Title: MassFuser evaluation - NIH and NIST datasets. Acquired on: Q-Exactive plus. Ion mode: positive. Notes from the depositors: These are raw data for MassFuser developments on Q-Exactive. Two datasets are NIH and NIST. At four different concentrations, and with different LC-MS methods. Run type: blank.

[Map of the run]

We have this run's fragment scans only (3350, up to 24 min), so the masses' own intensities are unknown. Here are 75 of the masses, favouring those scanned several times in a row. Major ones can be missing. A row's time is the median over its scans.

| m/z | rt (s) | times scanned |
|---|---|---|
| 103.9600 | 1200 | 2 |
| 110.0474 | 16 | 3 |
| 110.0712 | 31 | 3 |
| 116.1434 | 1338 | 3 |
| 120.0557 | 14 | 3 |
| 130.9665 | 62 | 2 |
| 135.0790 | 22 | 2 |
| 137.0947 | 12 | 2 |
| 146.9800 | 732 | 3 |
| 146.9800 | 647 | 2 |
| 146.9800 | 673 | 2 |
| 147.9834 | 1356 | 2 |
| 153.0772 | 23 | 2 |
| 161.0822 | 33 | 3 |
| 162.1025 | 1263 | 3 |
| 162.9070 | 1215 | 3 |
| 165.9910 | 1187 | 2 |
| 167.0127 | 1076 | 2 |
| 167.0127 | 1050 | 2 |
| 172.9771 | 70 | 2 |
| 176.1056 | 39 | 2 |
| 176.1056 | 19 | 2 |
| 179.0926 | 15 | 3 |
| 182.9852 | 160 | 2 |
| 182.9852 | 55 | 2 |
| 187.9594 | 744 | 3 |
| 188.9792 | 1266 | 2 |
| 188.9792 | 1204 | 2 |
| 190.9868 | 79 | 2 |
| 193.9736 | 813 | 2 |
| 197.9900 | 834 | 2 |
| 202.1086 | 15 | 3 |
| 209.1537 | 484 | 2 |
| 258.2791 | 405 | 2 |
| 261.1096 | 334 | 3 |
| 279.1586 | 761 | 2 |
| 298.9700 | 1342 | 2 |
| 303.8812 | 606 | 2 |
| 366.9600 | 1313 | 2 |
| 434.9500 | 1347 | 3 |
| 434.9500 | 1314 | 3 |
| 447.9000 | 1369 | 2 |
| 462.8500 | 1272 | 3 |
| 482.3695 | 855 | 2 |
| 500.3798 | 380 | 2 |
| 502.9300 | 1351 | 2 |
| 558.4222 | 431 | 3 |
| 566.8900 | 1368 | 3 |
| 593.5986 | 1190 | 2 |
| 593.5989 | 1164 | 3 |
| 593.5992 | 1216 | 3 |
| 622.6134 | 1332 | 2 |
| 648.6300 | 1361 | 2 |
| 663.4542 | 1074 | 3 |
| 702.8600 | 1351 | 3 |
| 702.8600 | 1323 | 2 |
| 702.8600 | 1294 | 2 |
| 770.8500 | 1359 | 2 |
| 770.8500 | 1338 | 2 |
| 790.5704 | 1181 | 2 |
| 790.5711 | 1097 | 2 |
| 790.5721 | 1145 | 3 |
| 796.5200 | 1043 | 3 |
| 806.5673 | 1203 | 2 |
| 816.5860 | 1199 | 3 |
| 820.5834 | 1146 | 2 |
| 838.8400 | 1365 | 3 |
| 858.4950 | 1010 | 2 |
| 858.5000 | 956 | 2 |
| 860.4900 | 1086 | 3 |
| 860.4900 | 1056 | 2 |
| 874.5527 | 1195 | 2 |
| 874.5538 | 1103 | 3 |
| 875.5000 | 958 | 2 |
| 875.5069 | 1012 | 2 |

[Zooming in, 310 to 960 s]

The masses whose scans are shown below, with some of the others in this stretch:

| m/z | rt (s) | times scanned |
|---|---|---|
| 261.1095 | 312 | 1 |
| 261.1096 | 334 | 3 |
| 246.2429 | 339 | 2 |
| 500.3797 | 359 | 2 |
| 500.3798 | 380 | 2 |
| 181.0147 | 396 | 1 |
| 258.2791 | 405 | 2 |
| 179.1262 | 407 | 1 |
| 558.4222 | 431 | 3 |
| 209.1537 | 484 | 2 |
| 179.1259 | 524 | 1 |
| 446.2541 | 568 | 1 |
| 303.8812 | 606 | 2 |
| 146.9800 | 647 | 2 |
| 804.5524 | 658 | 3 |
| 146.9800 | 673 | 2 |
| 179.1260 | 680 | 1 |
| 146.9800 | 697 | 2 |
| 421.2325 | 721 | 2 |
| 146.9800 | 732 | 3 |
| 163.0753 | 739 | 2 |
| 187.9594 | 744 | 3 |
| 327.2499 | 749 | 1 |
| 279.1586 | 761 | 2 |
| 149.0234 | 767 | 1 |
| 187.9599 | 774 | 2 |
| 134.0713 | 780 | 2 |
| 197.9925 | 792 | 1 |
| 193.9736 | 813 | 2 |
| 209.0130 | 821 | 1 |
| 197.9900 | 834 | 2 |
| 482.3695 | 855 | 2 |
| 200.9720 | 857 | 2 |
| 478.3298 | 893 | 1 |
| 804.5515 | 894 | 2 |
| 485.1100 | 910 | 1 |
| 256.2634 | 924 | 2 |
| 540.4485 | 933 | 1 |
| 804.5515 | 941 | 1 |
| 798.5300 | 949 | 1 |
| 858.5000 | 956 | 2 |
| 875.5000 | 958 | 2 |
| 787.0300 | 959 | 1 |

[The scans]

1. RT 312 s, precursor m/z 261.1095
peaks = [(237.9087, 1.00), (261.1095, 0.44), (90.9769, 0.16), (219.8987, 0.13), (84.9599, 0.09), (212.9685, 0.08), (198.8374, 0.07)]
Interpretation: Reads as inorganic or metal-containing ion.

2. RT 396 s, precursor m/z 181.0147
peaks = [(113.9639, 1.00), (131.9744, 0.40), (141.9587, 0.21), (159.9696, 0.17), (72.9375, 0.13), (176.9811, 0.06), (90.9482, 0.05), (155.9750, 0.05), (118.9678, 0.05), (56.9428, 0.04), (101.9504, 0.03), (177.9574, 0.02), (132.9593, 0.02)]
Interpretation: Reads as inorganic or metal-containing ion.

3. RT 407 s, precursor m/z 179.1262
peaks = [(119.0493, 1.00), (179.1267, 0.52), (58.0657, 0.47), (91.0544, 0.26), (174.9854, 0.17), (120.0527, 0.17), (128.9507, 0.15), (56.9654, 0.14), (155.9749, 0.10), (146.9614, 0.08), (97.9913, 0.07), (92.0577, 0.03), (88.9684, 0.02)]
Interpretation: Composition C11H16NO+; not identified further. What was isolated is the M+1 isotope of that ion.

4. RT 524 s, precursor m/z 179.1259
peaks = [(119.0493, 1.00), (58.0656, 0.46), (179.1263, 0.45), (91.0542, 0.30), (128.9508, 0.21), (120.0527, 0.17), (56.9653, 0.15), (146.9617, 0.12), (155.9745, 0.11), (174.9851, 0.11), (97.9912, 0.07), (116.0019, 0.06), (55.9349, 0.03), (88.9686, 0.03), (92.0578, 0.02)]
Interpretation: Composition C11H16NO+; not identified further. What was isolated is the M+1 isotope of that ion.

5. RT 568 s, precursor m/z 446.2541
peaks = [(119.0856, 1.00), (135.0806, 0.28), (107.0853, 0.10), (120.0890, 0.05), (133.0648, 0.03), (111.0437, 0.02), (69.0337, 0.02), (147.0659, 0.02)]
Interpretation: Ion C25H36NO6+, likely [M+NH4]+ of C25H32O6; structure open.
Peak formulas, by exact mass: m/z 135.0806 C9H11O+ | m/z 119.0856 C9H11+ | m/z 107.0853 C8H11+
Ranked candidates for C25H32O6 [M+NH4]+: Cc1ccc(C2OC(C(O)CO)C3OC(c4ccc(C)c(C)c4)OC(C)C3O2)cc1C: 13% | Cc1ccc(C2OC3COC(c4ccc(C(C)C)cc4)OC3C(C(O)CO)O2)cc1C: 9% | Cc1ccc(C2OCC3OC(c4ccc(C(C)C)cc4)OC(C(O)CO)C3O2)cc1C: 5% | not listed: 73%

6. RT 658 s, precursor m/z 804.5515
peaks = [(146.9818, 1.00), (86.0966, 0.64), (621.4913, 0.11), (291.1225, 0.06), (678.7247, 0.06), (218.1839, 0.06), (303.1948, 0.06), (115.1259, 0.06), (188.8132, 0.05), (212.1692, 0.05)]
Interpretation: Ion C44H80NNaO8P+, likely [M+Na]+ of C44H80NO8P; structure open.
Peak formulas, by exact mass: m/z 621.4913 C41H65O4+ | m/z 291.1225 C16H19O5+ | m/z 146.9818 C2H5NaO4P+ | m/z 86.0966 C5H12N+

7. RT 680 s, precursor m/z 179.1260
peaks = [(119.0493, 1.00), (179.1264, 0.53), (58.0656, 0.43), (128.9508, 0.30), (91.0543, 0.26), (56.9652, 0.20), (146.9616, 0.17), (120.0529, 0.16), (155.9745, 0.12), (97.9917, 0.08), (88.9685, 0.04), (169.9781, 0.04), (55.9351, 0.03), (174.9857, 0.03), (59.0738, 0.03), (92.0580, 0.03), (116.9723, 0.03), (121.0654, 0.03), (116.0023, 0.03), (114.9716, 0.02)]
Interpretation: [M]+ of C11H16NO, probably trimethyl(phenacyl)azanium, C[N+](C)(C)CC(=O)c1ccccc1. What was isolated is the M+1 isotope of that ion.

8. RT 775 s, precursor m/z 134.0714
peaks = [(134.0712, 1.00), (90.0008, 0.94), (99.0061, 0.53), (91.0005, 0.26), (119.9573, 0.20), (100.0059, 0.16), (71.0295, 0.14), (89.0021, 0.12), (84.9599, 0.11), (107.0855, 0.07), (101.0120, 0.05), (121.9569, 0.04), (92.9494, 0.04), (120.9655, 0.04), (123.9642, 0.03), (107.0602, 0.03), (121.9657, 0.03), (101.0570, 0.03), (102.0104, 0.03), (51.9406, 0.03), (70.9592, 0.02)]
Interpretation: Best ion formula, uncertain: C7H8N3+. This spectrum alone may not be enough to confirm it. Much of the strong signal is not assigned to this ion.

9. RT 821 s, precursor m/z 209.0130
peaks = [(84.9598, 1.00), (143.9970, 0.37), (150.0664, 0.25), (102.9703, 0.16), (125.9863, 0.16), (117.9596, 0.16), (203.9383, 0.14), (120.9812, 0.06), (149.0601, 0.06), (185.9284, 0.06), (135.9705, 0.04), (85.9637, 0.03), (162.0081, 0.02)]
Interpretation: Reads as inorganic or metal-containing ion.

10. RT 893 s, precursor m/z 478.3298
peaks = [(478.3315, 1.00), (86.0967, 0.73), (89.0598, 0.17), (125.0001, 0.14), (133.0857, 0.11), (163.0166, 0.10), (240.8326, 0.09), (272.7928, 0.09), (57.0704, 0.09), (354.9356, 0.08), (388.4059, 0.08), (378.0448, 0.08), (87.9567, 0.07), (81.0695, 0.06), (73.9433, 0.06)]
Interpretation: Probably LPC 16:0, C24H50NO7P, as [M+H-H2O]+.
Peak formulas, by exact mass: m/z 478.3315 C24H49NO6P+ precursor | m/z 163.0166 C5H8O4P+ | m/z 125.0001 C2H6O4P+ | m/z 86.0967 C5H12N+ | m/z 81.0695 C6H9+ | m/z 57.0704 C4H9+

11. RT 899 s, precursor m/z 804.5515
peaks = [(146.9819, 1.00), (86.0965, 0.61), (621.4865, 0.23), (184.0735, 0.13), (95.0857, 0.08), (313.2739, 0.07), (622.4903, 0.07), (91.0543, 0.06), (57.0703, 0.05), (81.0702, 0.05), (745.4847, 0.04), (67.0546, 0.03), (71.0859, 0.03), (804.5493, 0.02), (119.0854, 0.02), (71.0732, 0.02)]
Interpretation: Ion C44H80NNaO8P+, likely [M+Na]+ of C44H80NO8P; structure open. Likely class: Glycerophospholipids.
Peak formulas, by exact mass: m/z 804.5493 C44H80NNaO8P+ precursor | m/z 313.2739 C19H37O3+ | m/z 146.9819 C2H5NaO4P+ | m/z 95.0857 C7H11+ | m/z 91.0543 C7H7+ | m/z 86.0965 C5H12N+ | m/z 81.0702 C6H9+ | m/z 57.0703 C4H9+

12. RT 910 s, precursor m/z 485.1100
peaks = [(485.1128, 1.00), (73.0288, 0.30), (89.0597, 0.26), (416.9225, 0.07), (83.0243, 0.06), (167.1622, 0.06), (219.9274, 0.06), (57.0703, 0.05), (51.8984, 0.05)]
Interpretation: No formula scored well. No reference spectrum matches.

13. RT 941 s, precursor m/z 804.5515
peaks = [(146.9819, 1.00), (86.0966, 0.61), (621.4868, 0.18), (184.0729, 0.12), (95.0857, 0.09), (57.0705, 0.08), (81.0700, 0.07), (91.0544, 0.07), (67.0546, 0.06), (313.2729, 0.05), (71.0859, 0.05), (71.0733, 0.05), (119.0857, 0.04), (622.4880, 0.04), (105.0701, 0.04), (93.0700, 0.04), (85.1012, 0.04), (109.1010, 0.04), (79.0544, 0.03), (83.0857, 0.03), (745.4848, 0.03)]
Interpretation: Ion C44H80NNaO8P+, likely [M+Na]+ of C44H80NO8P; structure open.
Peak formulas, by exact mass: m/z 313.2729 C19H37O3+ | m/z 146.9819 C2H5NaO4P+ | m/z 119.0857 C9H11+ | m/z 105.0701 C8H9+ | m/z 95.0857 C7H11+ | m/z 93.0700 C7H9+ | m/z 91.0544 C7H7+ | m/z 86.0966 C5H12N+ | m/z 81.0700 C6H9+ | m/z 71.0859 C5H11+ | m/z 67.0546 C5H7+ | m/z 57.0705 C4H9+

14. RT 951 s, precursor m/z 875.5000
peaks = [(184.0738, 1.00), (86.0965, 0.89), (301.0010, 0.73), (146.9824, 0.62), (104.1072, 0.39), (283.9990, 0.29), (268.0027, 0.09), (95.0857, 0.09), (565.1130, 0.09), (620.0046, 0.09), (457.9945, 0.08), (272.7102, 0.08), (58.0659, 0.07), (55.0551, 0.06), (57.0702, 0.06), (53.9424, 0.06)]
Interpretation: No formula scored well. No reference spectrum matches.

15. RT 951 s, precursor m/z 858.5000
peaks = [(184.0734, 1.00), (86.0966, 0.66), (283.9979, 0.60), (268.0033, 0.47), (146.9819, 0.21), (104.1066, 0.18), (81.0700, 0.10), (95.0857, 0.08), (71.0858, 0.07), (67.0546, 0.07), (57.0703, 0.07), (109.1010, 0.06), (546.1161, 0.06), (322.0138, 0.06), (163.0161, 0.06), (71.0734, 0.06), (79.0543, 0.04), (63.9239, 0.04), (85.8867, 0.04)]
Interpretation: No formula scored well. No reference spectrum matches.

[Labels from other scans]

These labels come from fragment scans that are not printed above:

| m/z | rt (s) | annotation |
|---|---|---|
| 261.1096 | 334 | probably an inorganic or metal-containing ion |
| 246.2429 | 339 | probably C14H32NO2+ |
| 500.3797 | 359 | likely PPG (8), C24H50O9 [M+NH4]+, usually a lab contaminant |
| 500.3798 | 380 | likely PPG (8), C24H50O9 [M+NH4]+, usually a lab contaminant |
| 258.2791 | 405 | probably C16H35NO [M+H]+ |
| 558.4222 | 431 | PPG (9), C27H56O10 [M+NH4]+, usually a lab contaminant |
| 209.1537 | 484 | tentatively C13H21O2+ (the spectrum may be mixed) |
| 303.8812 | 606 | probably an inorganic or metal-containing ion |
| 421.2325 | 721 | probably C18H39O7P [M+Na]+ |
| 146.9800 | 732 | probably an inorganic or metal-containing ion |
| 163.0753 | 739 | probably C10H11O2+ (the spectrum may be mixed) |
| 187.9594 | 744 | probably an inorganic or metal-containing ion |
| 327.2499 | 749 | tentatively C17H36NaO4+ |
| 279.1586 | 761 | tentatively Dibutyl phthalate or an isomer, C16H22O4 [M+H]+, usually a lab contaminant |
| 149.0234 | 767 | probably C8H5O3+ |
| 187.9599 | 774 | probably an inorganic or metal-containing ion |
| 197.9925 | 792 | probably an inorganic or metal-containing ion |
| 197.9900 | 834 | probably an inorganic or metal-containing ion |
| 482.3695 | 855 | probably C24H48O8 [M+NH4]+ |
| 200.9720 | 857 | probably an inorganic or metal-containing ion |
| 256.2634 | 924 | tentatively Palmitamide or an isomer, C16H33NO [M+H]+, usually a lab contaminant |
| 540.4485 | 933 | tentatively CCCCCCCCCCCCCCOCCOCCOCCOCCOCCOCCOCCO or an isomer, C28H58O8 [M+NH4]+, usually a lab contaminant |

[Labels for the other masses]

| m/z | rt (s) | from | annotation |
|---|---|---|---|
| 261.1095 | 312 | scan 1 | probably an inorganic or metal-containing ion |
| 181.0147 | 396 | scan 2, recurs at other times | probably an inorganic or metal-containing ion (perhaps background, or a peak's tail) |
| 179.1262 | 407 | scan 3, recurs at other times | perhaps an isotope peak of C11H16NO+ (perhaps background, or a peak's tail) |
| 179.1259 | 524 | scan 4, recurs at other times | perhaps an isotope peak of C11H16NO+ (perhaps background, or a peak's tail) |
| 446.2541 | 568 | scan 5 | probably C25H32O6 [M+NH4]+ |
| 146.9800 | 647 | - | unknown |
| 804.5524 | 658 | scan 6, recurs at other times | probably C44H80NO8P [M+Na]+ (perhaps background, or a peak's tail) |
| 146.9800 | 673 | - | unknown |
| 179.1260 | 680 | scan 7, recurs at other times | perhaps an isotope peak of C11H16NO+ (perhaps background, or a peak's tail) |
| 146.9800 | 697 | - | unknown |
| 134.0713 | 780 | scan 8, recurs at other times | tentatively C7H8N3+ (the spectrum may be mixed) (perhaps background, or a peak's tail) |
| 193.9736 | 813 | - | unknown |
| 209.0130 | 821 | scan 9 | probably an inorganic or metal-containing ion |
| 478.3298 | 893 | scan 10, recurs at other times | likely LPC 16:0, C24H50NO7P [M+H-H2O]+ (perhaps background, or a peak's tail) |
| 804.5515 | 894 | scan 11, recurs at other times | probably C44H80NO8P [M+Na]+ (perhaps background, or a peak's tail) |
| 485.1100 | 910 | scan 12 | unknown |
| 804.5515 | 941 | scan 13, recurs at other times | probably C44H80NO8P [M+Na]+ (perhaps background, or a peak's tail) |
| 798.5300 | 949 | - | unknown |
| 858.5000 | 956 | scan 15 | unknown |
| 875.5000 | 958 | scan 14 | unknown |
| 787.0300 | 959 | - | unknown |